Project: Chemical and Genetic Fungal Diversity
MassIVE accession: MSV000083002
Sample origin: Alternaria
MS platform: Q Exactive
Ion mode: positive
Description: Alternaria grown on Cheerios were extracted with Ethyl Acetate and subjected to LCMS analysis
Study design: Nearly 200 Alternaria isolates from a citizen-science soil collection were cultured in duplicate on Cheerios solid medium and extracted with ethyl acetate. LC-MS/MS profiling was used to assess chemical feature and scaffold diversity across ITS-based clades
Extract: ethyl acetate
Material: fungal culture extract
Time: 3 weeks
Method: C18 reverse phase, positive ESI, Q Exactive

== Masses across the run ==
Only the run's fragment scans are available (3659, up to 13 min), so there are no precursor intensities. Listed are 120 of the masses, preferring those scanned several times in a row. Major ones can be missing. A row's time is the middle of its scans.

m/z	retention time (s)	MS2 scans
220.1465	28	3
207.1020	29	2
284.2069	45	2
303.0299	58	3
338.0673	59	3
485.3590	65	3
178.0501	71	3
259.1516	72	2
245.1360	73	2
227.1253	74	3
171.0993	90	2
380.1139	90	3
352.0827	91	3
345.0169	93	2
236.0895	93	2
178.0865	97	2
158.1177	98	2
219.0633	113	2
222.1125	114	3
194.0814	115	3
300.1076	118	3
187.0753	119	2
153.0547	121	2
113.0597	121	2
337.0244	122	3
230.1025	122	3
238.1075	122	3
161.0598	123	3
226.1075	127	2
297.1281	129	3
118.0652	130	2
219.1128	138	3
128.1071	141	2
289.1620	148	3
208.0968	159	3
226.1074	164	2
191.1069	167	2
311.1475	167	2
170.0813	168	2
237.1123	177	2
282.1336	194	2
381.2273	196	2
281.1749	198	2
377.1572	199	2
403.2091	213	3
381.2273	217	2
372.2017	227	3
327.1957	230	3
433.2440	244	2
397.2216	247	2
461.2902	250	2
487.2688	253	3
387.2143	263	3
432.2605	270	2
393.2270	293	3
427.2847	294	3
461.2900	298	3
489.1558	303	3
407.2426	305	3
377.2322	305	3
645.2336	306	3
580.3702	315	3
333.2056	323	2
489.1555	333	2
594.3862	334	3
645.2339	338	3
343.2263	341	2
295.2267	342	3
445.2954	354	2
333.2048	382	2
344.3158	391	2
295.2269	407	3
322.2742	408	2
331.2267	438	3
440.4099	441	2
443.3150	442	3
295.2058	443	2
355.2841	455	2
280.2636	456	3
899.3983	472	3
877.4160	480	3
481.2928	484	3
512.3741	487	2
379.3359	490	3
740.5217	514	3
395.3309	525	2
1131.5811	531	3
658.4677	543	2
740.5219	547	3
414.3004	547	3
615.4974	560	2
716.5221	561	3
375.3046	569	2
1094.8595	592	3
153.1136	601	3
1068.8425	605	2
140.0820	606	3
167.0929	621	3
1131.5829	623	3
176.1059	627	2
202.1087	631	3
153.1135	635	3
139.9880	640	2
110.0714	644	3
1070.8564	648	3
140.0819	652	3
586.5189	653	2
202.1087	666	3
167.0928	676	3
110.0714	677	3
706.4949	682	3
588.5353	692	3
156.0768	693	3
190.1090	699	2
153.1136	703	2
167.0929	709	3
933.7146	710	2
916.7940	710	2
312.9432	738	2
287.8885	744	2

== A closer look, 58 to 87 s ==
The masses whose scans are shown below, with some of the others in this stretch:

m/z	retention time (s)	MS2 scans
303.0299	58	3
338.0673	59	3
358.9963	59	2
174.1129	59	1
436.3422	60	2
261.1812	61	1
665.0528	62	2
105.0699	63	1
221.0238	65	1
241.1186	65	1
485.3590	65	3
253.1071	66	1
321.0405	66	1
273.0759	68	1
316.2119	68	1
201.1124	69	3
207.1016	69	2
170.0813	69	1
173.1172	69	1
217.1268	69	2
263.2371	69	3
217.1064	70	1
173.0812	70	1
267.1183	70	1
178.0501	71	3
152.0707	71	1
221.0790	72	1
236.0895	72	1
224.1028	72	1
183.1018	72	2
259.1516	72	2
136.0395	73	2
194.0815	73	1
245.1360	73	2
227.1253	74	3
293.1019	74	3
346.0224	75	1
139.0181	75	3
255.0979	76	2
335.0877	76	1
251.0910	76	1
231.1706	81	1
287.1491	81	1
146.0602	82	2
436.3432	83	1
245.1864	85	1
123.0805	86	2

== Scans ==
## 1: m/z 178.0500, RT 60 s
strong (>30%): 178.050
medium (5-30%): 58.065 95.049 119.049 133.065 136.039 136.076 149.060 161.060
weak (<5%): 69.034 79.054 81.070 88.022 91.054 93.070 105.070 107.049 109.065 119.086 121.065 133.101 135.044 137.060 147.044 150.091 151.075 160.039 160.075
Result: The ion is C9H8NO3+. This scan alone may not settle the call.

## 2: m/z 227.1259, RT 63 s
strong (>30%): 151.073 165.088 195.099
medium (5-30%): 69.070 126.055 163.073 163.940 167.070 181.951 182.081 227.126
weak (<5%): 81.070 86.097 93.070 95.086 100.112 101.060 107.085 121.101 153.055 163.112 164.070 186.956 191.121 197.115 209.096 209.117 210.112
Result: Neutral losses: CH4O to 195.099. By mass alone: 69.070 C5H9+. Formula: undetermined. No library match.

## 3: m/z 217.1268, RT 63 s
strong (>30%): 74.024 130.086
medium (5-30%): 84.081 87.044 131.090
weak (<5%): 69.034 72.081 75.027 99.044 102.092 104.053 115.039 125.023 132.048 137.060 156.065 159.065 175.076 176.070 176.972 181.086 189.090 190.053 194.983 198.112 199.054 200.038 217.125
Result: Tentative composition C10H18NO4+. What was isolated is the M+1 isotope of that ion. Confidence 0.82.

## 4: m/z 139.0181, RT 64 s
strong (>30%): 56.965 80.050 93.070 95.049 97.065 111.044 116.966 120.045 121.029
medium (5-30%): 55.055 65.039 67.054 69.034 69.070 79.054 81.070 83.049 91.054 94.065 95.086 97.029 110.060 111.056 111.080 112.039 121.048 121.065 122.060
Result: By mass alone: 65.039 C5H5+. Formula: undetermined. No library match.

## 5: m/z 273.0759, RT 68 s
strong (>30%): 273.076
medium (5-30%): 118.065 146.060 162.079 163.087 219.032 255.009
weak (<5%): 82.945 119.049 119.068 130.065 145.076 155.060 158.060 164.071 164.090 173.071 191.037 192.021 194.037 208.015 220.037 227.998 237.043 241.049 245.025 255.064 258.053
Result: Likely calcium adduct ion: CaC9H17N2O5+. Confidence 0.50.

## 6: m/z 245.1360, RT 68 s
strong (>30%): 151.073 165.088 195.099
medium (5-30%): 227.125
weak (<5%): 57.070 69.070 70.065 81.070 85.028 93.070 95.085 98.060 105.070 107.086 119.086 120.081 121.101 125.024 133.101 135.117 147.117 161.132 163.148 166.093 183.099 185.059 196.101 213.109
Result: Tentative composition C8H17N6O3+. Confidence 0.70.
Assigned peaks:
165.088: C6H9N6+
183.099: C6H11N6O+
195.099: C7H11N6O+
227.125: C8H15N6O2+

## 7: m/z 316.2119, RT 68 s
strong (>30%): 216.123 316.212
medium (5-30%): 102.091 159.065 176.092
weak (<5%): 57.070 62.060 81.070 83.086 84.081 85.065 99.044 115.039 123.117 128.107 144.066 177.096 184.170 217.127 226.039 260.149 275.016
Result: Tentatively COC(=O)CCC(=O)OCCN1C(C)(C)CC(O)CC1(C)C (C16H29NO5, [M+H]+). Confidence 0.66.
Structure candidates for C16H29NO5 [M+H]+, most likely first:
COC(=O)CCC(=O)OCCN1C(C)(C)CC(O)CC1(C)C (66%)
C=C(CC(=O)OC)OOCCN1C(C)(C)CC(O)CC1(C)C (6%)
COC(=O)CCC(=O)OCCN1C(C)(C)CCC(O)C1(C)C (3%)
something else (25%)
Assigned peaks:
85.065: C5H9O+
102.091: C5H12NO+
115.039: C5H7O3+
123.117: C9H15+
159.065: C7H11O4+
176.092: C7H14NO4+
216.123: C10H18NO4+
316.212: C16H30NO5+ precursor

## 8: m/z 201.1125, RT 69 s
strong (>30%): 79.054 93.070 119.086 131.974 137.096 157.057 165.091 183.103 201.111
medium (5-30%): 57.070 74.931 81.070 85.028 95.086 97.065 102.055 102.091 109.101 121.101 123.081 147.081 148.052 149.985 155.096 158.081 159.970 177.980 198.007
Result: Ion C10H17O4+, likely [M+H]+ of C10H16O4; structure open. Confidence 0.87.
Assigned peaks:
57.070: C4H9+
79.054: C6H7+
81.070: C6H9+
85.028: C4H5O2+
93.070: C7H9+
95.086: C7H11+
97.065: C6H9O+
109.101: C8H13+
119.086: C9H11+
121.101: C9H13+
123.081: C8H11O+
137.096: C9H13O+
147.081: C10H11O+
165.091: C10H13O2+
201.111: C10H17O4+ precursor

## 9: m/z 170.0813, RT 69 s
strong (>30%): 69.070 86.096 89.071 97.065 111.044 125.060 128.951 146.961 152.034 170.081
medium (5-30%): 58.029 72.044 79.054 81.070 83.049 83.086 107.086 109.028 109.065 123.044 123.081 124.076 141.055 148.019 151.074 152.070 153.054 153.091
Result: The ion is C8H12NO3+. Confidence 1.00.
Assigned peaks:
58.029: C2H4NO+
69.070: C5H9+
72.044: C3H6NO+
79.054: C6H7+
81.070: C6H9+
83.049: C5H7O+
83.086: C6H11+
86.096: C5H12N+
97.065: C6H9O+
109.028: C6H5O2+
109.065: C7H9O+
111.044: C6H7O2+
123.044: C7H7O2+
124.076: C7H10NO+
125.060: C7H9O2+
141.055: C7H9O3+
152.070: C8H10NO2+
153.054: C8H9O3+
170.081: C8H12NO3+ precursor

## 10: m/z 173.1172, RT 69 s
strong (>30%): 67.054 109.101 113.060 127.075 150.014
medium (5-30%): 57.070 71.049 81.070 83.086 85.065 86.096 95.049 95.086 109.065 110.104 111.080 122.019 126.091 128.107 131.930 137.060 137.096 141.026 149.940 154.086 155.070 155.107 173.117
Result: Neutral losses: C2H6O to 127.075, CH2O2 + H2O to 109.101. By mass alone: 155.107 C9H15O2+, 128.107 C7H14NO+, 127.075 C7H11O2+, 126.091 C7H12NO+, 113.060 C6H9O2+, 111.080 C7H11O+, 109.101 C8H13+, 95.086 C7H11+, 85.065 C5H9O+, 83.086 C6H11+, 81.070 C6H9+, 71.049 C4H7O+, 67.054 C5H7+, 57.070 C4H9+. Formula: undetermined. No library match.

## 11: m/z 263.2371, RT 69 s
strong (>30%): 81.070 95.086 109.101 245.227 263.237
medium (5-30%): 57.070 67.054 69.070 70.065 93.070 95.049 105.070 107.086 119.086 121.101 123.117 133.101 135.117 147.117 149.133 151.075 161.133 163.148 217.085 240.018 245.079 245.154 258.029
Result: Neutral losses: H2O to 245.227. By mass alone: 163.148 C12H19+, 161.133 C12H17+, 149.133 C11H17+, 147.117 C11H15+, 135.117 C10H15+, 133.101 C10H13+, 123.117 C9H15+, 121.101 C9H13+, 119.086 C9H11+, 109.101 C8H13+, 107.086 C8H11+, 105.070 C8H9+, 95.086 C7H11+, 95.049 C6H7O+, 93.070 C7H9+, 81.070 C6H9+, 69.070 C5H9+, 67.054 C5H7+, 57.070 C4H9+. Formula: undetermined. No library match.

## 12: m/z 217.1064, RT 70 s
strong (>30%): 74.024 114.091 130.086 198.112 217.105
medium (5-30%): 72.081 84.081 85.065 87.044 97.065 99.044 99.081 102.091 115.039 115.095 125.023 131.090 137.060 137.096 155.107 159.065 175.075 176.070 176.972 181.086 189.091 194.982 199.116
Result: Neutral losses: C5H8O4 to 85.065. By mass alone: 159.065 C7H11O4+, 155.107 C9H15O2+, 137.096 C9H13O+, 115.039 C5H7O3+, 114.091 C6H12NO+, 99.081 C6H11O+, 99.044 C5H7O2+, 97.065 C6H9O+, 87.044 C4H7O2+, 85.065 C5H9O+, 84.081 C5H10N+, 72.081 C4H10N+. Formula: undetermined. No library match.

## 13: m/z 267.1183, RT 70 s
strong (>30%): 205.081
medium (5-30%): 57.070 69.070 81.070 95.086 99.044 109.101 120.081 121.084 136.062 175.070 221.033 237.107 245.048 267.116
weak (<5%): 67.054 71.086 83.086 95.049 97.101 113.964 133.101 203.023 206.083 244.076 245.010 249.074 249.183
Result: Tentative composition C8H16N6NaO3+. This scan alone may not settle the call. Confidence 0.72.
Structure candidates for C8H16N6O3 [M+Na]+, most likely first:
COCN(COC)c1nc(N)nc(NCO)n1 (29%)
COCNc1nc(NCO)nc(NCOC)n1 (6%)
COCNc1nc(N)nc(N(CO)COC)n1 (3%)
something else (62%)
Assigned peaks:
57.070: C4H9+
136.062: C5H6N5+
205.081: C6H10N6NaO+
237.107: C7H14N6NaO2+
267.116: C8H16N6NaO3+ precursor

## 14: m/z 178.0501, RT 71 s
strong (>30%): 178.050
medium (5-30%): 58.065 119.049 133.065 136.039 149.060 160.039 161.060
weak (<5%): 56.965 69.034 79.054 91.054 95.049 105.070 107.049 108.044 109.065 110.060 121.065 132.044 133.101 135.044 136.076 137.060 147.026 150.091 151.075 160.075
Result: Ion C9H8NO3+, likely [M+H]+ of C9H7NO3; structure open. Confidence 0.87.
Assigned peaks:
69.034: C4H5O+
79.054: C6H7+
91.054: C7H7+
95.049: C6H7O+
107.049: C7H7O+
108.044: C6H6NO+
119.049: C8H7O+
132.044: C8H6NO+
135.044: C8H7O2+
136.039: C7H6NO2+
160.039: C9H6NO2+
178.050: C9H8NO3+ precursor

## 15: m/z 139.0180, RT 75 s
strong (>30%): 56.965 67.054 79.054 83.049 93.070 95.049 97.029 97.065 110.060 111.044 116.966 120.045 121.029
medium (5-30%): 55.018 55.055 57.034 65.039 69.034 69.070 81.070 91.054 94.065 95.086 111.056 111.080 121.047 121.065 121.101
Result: By mass alone: 65.039 C5H5+. Formula: undetermined. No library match.

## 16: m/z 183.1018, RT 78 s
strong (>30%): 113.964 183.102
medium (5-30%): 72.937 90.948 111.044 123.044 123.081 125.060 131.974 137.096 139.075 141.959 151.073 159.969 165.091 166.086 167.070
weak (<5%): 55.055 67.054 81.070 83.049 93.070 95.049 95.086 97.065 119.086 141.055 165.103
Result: Ion C10H15O3+, likely [M+H]+ of C10H14O3; structure open.

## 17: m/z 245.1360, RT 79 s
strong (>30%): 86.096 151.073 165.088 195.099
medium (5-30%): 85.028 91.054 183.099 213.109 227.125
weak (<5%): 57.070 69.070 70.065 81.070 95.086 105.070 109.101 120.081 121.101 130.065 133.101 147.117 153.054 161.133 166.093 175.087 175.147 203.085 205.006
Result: Tentative composition C8H17N6O3+. Confidence 0.56.
Assigned peaks:
70.065: C4H8N+
85.028: C4H5O2+
86.096: C5H12N+
165.088: C6H9N6+
183.099: C6H11N6O+
195.099: C7H11N6O+
213.109: C7H13N6O2+
227.125: C8H15N6O2+

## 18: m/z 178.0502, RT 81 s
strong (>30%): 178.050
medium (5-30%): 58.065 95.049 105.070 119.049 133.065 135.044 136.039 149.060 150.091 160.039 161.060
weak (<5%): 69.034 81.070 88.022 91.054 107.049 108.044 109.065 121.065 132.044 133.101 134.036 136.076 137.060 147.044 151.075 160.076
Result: The ion is C9H8NO3+. This scan alone may not settle the call.

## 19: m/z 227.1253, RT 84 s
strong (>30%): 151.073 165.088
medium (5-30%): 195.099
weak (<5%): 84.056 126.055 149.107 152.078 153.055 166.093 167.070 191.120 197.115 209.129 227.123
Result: Neutral losses: CH4O to 195.099. Formula candidates: C10H20NaO4+, score 0.11. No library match.

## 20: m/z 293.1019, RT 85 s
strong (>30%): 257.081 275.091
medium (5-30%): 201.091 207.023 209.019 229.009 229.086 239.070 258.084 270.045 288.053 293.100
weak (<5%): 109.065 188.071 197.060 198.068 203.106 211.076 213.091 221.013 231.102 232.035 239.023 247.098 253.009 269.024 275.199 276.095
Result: Tentatively Altenuene, COc1cc(O)c2c(c1)C1=CC(O)C(O)CC1(C)OC2=O (C15H16O6, [M+H]+). Confidence 0.61.
Structure candidates for C15H16O6 [M+H]+, most likely first:
Altenuene, COc1cc(O)c2c(c1)C1=CC(O)C(O)CC1(C)OC2=O (61%)
something else (39%)
Assigned peaks:
201.091: C13H13O2+
211.076: C14H11O2+
213.091: C14H13O2+
229.086: C14H13O3+
231.102: C14H15O3+
239.070: C15H11O3+
257.081: C15H13O4+
275.091: C15H15O5+
293.100: C15H17O6+ precursor

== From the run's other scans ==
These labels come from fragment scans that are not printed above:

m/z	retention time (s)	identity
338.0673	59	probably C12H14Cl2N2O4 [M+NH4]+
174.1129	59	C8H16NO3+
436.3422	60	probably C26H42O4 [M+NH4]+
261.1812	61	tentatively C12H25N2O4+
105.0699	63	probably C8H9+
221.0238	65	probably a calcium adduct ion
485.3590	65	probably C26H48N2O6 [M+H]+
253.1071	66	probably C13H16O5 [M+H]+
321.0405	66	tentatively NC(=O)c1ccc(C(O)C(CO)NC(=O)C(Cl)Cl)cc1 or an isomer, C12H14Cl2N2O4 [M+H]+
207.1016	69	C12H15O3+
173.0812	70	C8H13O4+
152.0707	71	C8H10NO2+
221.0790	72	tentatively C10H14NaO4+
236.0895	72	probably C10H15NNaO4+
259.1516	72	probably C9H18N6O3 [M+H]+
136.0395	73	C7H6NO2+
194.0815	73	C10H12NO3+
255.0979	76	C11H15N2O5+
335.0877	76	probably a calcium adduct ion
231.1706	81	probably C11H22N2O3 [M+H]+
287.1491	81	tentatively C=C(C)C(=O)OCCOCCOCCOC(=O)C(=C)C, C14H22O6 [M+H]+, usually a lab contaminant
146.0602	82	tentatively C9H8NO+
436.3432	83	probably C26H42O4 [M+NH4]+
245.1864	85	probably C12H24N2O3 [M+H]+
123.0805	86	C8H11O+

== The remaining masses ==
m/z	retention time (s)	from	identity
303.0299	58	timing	probably [M+H-H2O]+ of the molecule that gives 338.0673 (C12H14Cl2N2O4)
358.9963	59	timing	probably [M+K]+ of the molecule that gives 338.0673 (C12H14Cl2N2O4)
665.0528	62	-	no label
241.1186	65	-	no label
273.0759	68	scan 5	probably a calcium adduct ion
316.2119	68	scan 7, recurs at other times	tentatively COC(=O)CCC(=O)OCCN1C(C)(C)CC(O)CC1(C)C, C16H29NO5 [M+H]+, usually a lab contaminant (perhaps background, or a peak's tail)
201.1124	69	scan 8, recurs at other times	probably C10H16O4 [M+H]+ (perhaps background, or a peak's tail)
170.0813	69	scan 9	C8H12NO3+
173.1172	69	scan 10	no label
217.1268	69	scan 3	perhaps an isotope peak of C10H18NO4+
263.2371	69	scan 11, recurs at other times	no label (perhaps background, or a peak's tail)
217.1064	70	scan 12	no label
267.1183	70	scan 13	tentatively C8H16N6NaO3+
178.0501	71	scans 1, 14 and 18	probably C9H7NO3 [M+H]+
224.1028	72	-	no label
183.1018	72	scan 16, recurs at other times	probably C10H14O3 [M+H]+ (perhaps background, or a peak's tail)
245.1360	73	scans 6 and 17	tentatively C8H17N6O3+
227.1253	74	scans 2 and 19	no label
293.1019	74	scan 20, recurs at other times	tentatively Altenuene, C15H16O6 [M+H]+ (perhaps background, or a peak's tail)
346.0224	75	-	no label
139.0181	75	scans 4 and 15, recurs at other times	no label (perhaps background, or a peak's tail)
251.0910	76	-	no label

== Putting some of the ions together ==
- At 59 s, 3 masses probably come from one molecule, C12H14Cl2N2O4: 338.0673 [M+NH4]+, 358.9963 [M+K]+ and 303.0299 [M+H-H2O]+.